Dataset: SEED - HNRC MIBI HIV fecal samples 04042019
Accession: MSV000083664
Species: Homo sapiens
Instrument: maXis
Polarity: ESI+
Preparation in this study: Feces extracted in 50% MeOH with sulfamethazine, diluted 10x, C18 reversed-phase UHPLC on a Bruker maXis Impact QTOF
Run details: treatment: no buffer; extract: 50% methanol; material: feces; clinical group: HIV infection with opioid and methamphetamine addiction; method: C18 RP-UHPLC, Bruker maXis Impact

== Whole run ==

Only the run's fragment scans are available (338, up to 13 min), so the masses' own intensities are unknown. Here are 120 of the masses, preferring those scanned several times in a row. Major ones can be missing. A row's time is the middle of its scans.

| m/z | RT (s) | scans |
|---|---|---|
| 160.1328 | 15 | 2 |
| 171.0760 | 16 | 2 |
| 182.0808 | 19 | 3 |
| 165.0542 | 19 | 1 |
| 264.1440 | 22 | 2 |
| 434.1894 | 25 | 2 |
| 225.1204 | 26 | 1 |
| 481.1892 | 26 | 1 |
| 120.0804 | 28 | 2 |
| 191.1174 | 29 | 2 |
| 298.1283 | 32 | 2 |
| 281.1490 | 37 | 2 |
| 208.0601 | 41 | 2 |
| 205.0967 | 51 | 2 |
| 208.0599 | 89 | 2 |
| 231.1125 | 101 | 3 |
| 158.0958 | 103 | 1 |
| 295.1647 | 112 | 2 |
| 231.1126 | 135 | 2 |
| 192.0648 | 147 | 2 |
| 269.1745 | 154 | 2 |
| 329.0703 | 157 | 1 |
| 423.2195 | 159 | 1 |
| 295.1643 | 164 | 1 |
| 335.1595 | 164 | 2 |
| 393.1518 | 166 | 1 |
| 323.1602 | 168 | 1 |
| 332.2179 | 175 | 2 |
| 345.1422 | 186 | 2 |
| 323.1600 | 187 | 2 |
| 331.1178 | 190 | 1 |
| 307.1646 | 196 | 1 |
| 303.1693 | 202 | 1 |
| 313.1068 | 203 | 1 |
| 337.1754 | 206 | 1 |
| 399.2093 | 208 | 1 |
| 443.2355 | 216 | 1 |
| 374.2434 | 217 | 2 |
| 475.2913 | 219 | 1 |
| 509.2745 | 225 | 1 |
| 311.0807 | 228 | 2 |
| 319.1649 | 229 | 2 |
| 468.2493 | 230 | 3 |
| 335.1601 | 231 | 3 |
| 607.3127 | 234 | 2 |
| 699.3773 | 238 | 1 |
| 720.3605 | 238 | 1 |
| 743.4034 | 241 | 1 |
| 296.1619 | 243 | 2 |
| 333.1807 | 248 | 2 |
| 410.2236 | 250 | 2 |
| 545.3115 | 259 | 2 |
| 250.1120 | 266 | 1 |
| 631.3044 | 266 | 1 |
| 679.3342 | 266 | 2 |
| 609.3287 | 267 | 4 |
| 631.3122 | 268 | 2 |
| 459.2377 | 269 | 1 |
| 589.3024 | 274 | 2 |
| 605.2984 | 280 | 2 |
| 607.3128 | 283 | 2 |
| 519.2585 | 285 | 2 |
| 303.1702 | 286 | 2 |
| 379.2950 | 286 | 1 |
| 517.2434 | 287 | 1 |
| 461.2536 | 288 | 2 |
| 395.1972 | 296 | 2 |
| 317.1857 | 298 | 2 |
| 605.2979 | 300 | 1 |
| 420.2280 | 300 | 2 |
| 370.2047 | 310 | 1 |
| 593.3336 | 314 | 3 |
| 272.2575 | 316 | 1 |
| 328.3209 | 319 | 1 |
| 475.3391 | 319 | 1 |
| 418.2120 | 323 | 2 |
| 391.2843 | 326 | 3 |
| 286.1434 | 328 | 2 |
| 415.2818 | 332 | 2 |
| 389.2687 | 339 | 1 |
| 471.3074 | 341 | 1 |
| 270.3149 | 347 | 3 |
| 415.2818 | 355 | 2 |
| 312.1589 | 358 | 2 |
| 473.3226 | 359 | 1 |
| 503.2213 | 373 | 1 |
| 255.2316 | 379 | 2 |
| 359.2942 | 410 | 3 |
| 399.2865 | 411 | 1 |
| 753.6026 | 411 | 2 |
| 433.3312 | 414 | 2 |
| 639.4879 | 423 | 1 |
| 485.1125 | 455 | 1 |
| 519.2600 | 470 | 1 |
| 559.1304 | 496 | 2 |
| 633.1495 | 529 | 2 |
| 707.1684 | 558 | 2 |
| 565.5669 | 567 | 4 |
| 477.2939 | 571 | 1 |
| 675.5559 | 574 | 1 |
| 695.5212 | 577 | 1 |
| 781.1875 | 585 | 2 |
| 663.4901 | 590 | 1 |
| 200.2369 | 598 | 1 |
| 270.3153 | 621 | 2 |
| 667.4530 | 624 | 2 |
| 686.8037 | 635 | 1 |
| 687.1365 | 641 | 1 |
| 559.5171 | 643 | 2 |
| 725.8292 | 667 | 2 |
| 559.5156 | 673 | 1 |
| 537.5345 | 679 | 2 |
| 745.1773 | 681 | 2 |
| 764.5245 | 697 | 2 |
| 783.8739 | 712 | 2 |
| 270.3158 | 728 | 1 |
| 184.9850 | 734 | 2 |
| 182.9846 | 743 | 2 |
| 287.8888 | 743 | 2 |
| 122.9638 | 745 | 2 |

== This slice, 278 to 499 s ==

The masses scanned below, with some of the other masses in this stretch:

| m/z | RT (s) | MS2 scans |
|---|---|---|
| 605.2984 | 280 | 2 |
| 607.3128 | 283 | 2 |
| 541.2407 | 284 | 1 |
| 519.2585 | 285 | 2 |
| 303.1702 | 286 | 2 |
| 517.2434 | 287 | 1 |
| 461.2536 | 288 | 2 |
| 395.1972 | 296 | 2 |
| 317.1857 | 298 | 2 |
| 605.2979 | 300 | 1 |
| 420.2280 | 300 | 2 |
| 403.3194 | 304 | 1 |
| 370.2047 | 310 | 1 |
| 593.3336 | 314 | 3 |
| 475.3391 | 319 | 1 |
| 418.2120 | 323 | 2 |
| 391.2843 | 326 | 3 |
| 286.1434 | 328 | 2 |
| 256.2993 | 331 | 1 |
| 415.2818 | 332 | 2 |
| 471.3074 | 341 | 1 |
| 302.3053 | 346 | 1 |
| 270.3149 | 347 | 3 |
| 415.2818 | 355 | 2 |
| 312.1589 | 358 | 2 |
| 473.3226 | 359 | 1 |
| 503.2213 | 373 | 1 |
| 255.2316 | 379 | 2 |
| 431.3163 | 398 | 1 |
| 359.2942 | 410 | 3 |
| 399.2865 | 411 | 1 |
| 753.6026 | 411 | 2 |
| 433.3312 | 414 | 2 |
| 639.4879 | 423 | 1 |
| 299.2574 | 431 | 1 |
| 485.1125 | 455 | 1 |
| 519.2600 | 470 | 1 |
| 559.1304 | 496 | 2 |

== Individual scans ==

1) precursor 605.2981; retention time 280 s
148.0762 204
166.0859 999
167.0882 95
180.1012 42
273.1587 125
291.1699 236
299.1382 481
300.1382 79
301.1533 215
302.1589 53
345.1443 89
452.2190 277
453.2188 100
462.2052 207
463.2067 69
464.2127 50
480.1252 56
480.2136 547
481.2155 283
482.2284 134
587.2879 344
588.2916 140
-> Likely formula C33H40N4O7 ([M+H]+, ion C33H41N4O7+). (p = 0.97). Likely class: Tetrapyrroles and derivatives.
Annotated peaks:
148.0762 = C9H10NO+
166.0859 = C9H12NO2+
180.1012 = C10H14NO2+
273.1587 = C16H21N2O2+
291.1699 = C16H23N2O3+
299.1382 = C17H19N2O3+
300.1382 = C21H18NO+
301.1533 = C17H21N2O3+
345.1443 = C18H21N2O5+
453.2188 = C32H27N3+•
462.2052 = C31H28NO3+
482.2284 = C26H32N3O6+
587.2879 = C33H39N4O6+ (loss of H2O)

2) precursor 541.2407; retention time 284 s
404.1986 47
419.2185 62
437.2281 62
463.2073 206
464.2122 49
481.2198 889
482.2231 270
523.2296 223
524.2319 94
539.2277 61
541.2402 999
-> Likely formula C28H38O9 ([M+Na]+, ion C28H38NaO9+). (p = 0.97).
Annotated peaks:
437.2281 = C25H34NaO5+
463.2073 = C26H32NaO6+ (loss of C2H6O3)
523.2296 = C28H36NaO8+ (loss of H2O)
541.2402 = C28H38NaO9+ precursor

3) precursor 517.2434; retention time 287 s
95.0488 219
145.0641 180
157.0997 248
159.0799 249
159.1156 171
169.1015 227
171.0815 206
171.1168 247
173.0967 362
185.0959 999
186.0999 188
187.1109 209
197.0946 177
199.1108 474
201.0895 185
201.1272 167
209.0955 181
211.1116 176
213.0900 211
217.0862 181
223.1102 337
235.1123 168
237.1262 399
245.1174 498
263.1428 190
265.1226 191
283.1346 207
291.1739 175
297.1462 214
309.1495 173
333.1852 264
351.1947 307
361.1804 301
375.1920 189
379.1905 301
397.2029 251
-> Likely formula C28H36O9 ([M+H]+, ion C28H37O9+). (p = 0.94).
Annotated peaks:
95.0488 = C6H7O+
145.0641 = C10H9O+
157.0997 = C12H13+
159.0799 = C11H11O+
159.1156 = C12H15+
169.1015 = C13H13+
171.1168 = C13H15+
185.0959 = C13H13O+
187.1109 = C13H15O+
197.0946 = C14H13O+
199.1108 = C14H15O+
201.0895 = C13H13O2+
201.1272 = C14H17O+
209.0955 = C15H13O+
211.1116 = C15H15O+
213.0900 = C14H13O2+
217.0862 = C13H13O3+
223.1102 = C16H15O+
235.1123 = C17H15O+
237.1262 = C17H17O+
245.1174 = C15H17O3+
263.1428 = C19H19O+
265.1226 = C18H17O2+
291.1739 = C21H23O+
297.1462 = C19H21O3+
333.1852 = C23H25O2+
351.1947 = C23H27O3+
379.1905 = C24H27O4+

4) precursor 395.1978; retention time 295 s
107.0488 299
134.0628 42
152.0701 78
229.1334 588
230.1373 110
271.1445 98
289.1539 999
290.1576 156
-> Likely formula C23H26N2O4 ([M+H]+, ion C23H27N2O4+). (p = 0.97).
Annotated peaks:
107.0488 = C7H7O+
152.0701 = C8H10NO2+
229.1334 = C14H17N2O+
271.1445 = C16H19N2O2+
289.1539 = C16H21N2O3+

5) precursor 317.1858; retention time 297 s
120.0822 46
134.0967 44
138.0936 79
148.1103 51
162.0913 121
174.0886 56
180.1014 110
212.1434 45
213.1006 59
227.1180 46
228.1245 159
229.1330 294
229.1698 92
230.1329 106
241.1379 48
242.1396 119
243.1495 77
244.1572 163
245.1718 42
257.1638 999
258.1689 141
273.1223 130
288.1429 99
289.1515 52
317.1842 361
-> Likely formula C18H24N2O3 ([M+H]+, ion C18H25N2O3+). (p = 0.97).
Annotated peaks:
134.0967 = C9H12N+
162.0913 = C10H12NO+
180.1014 = C10H14NO2+
212.1434 = C15H18N+
213.1006 = C13H13N2O+
227.1180 = C14H15N2O+ (loss of C4H10O2)
228.1245 = C14H16N2O+•
229.1330 = C14H17N2O+ (loss of C4H8O2)
229.1698 = C15H21N2+ (loss of C3H4O3)
242.1396 = C15H18N2O+•
243.1495 = C15H19N2O+ (loss of C3H6O2)
244.1572 = C15H20N2O+•
257.1638 = C16H21N2O+ (loss of C2H4O2)
273.1223 = C15H17N2O3+ (loss of C3H8)
317.1842 = C18H25N2O3+ precursor

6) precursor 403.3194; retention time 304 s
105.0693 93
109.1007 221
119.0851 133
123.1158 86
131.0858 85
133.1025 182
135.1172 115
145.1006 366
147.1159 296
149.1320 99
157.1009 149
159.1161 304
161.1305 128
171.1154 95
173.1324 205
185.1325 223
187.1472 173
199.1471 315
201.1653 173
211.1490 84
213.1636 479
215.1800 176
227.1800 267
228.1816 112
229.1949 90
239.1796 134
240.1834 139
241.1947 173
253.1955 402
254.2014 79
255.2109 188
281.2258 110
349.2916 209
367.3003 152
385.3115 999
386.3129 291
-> [M+H-2H2O]+ of C26H46O5; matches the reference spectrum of C1CC2C3C(O)CC4CC(O)CCC4(C)C3CC(O)C2(C)C1C(C)CCC(O)CCO. Compound class: Lipids and lipid-like molecules / Steroids and steroid derivatives.
Annotated peaks:
105.0693 = C8H9+
109.1007 = C8H13+
119.0851 = C9H11+
131.0858 = C10H11+
135.1172 = C10H15+
145.1006 = C11H13+
147.1159 = C11H15+
149.1320 = C11H17+
157.1009 = C12H13+
159.1161 = C12H15+
171.1154 = C13H15+
173.1324 = C13H17+
185.1325 = C14H17+
187.1472 = C14H19+
199.1471 = C15H19+
213.1636 = C16H21+
227.1800 = C17H23+
229.1949 = C17H25+
241.1947 = C18H25+
255.2109 = C19H27+
367.3003 = C26H39O+ (loss of 2 H2O)

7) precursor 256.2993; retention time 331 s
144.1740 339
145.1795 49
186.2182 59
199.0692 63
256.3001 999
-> Composition C17H38N+; not identified further. (p = 1.00). Likely class: Organonitrogen compounds.
Annotated peaks:
144.1740 = C9H22N+
256.3001 = C17H38N+ precursor

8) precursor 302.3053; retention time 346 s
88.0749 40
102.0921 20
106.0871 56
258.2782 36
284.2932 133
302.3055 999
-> Composition C18H40NO2+; not identified further. (p = 1.00).
Annotated peaks:
258.2782 = C16H36NO+ (loss of C2H4O)
284.2932 = C18H38NO+ (loss of H2O)
302.3055 = C18H40NO2+ precursor

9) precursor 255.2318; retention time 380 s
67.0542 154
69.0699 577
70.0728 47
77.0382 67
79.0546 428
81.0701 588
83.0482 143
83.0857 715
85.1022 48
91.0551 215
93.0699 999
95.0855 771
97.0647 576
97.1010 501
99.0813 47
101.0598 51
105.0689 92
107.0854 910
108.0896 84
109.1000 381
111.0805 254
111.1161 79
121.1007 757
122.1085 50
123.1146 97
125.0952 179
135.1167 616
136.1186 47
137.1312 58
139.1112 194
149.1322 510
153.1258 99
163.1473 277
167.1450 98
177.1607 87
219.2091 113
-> Composition C16H31O2+; not identified further. (p = 1.00).
Annotated peaks:
67.0542 = C5H7+
69.0699 = C5H9+
77.0382 = C6H5+
79.0546 = C6H7+
81.0701 = C6H9+
83.0482 = C5H7O+
83.0857 = C6H11+
93.0699 = C7H9+
95.0855 = C7H11+
97.0647 = C6H9O+
97.1010 = C7H13+
101.0598 = C5H9O2+
105.0689 = C8H9+
107.0854 = C8H11+
109.1000 = C8H13+
111.0805 = C7H11O+
111.1161 = C8H15+
121.1007 = C9H13+
125.0952 = C8H13O+
135.1167 = C10H15+
137.1312 = C10H17+
139.1112 = C9H15O+
219.2091 = C16H27+ (loss of 2 H2O)

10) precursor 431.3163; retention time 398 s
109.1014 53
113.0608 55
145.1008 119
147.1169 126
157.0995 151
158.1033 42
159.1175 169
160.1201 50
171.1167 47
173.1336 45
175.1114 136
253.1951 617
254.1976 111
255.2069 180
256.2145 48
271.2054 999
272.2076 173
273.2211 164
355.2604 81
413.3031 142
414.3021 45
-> Likely formula C27H42O4 ([M+H]+, ion C27H43O4+). (p = 0.95). Likely class: Steroids and steroid derivatives.
Annotated peaks:
109.1014 = C8H13+
145.1008 = C11H13+
147.1169 = C11H15+
171.1167 = C13H15+
175.1114 = C12H15O+
253.1951 = C19H25+
271.2054 = C19H27O+
273.2211 = C19H29O+
355.2604 = C24H35O2+ (loss of C3H8O2)
413.3031 = C27H41O3+ (loss of H2O)

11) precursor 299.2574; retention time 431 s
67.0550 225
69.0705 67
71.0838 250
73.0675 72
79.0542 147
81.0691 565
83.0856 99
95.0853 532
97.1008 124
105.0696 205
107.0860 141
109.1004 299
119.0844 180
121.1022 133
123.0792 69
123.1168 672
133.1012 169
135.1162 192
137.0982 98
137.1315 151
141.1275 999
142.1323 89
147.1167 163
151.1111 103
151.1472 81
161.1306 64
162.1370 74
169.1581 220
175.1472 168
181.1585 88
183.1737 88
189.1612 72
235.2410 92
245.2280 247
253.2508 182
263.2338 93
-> [M+H]+ of C18H34O3; best candidate, uncertain: 10-Oxooctadecanoic acid, CCCCCCCCC(=O)CCCCCCCCC(=O)O. (p = 0.64). Likely class: Fatty Acyls.
Possible structures for C18H34O3 [M+H]+ (probability):
64% 10-Oxooctadecanoic acid, CCCCCCCCC(=O)CCCCCCCCC(=O)O
36% none of these
Annotated peaks:
69.0705 = C5H9+
79.0542 = C6H7+
81.0691 = C6H9+
83.0856 = C6H11+
95.0853 = C7H11+
97.1008 = C7H13+
105.0696 = C8H9+
107.0860 = C8H11+
109.1004 = C8H13+
119.0844 = C9H11+
123.0792 = C8H11O+
123.1168 = C9H15+
133.1012 = C10H13+
135.1162 = C10H15+
137.1315 = C10H17+
141.1275 = C9H17O+
147.1167 = C11H15+
151.1111 = C10H15O+
151.1472 = C11H19+
169.1581 = C11H21O+
181.1585 = C12H21O+
183.1737 = C12H23O+
235.2410 = C17H31+ (loss of CH2O2 + H2O)
253.2508 = C17H33O+ (loss of CH2O2)

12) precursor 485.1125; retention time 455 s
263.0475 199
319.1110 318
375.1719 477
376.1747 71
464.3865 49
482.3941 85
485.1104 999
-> Ion formula probably C23H21F3N2NaO3S+. This ion alone may not settle the call.

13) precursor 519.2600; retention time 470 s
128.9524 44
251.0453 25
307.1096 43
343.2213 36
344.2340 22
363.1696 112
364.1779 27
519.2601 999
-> Ion formula probably C32H36N2NaO3+. This ion alone may not settle the call. (p = 0.73).
Annotated peaks:
344.2340 = C23H31NNa+
519.2601 = C32H36N2NaO3+ precursor

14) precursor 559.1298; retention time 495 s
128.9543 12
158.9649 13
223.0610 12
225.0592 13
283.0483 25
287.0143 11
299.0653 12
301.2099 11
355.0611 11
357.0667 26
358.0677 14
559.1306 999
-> Reads as siloxane background ion. A better scan would help confirm this. (p = 0.93)

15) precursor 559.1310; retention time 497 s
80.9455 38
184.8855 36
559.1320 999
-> Reads as siloxane background ion. A better scan would help confirm this. (p = 0.93)

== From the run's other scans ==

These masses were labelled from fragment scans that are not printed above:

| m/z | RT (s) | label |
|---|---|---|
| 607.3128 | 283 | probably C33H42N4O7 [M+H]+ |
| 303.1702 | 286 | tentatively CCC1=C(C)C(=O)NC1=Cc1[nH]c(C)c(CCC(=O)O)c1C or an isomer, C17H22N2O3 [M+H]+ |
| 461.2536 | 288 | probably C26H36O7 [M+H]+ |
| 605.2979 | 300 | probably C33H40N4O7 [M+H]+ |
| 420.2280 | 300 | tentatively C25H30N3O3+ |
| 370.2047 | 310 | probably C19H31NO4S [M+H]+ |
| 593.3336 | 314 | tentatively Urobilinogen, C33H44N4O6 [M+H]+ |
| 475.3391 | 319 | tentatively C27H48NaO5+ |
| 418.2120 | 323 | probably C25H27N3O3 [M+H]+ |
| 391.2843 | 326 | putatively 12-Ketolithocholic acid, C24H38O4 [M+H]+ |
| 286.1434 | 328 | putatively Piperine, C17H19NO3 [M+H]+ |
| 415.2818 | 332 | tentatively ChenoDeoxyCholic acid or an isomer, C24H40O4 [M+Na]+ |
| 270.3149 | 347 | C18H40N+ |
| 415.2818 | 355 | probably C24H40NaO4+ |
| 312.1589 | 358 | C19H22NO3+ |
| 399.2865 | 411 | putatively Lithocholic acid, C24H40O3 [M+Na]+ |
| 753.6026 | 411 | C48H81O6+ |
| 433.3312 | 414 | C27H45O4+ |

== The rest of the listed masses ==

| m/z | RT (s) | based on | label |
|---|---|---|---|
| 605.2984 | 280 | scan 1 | probably C33H40N4O7 [M+H]+ |
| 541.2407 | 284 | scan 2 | probably C28H38O9 [M+Na]+ |
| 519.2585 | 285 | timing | probably [M+H]+ of the molecule that gives 541.2407 (C28H38O9) |
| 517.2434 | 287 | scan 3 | probably C28H36O9 [M+H]+ |
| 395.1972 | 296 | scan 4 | probably C23H26N2O4 [M+H]+ |
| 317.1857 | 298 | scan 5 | probably C18H24N2O3 [M+H]+ |
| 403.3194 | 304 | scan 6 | putatively CC(CCC(O)CCO)C1CCC2C3C(O)CC4CC(O)CCC4(C)C3CC(O)C12C, C26H46O5 [M+H-2H2O]+ |
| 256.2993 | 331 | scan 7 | C17H38N+ |
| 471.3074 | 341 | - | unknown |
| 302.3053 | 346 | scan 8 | C18H40NO2+ |
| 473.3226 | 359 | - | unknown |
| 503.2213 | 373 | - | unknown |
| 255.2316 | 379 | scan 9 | C16H31O2+ |
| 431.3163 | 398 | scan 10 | probably C27H42O4 [M+H]+ |
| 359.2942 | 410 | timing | probably [M+H-H2O]+ of the molecule that gives 399.2865 (putatively Lithocholic acid) |
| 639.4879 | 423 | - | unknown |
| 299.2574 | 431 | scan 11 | tentatively 10-Oxooctadecanoic acid, C18H34O3 [M+H]+ |
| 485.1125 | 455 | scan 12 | tentatively C23H21F3N2NaO3S+ |
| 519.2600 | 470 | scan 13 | tentatively C32H36N2NaO3+ |
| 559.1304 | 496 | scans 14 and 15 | probably a siloxane background ion |

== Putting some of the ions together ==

- At 284 s, 2 masses probably come from one molecule, C28H38O9: 541.2407 [M+Na]+ and 519.2585 [M+H]+.
- At 411 s, 2 masses probably come from one molecule, putatively Lithocholic acid (C24H40O3): 399.2865 [M+Na]+ and 359.2942 [M+H-H2O]+.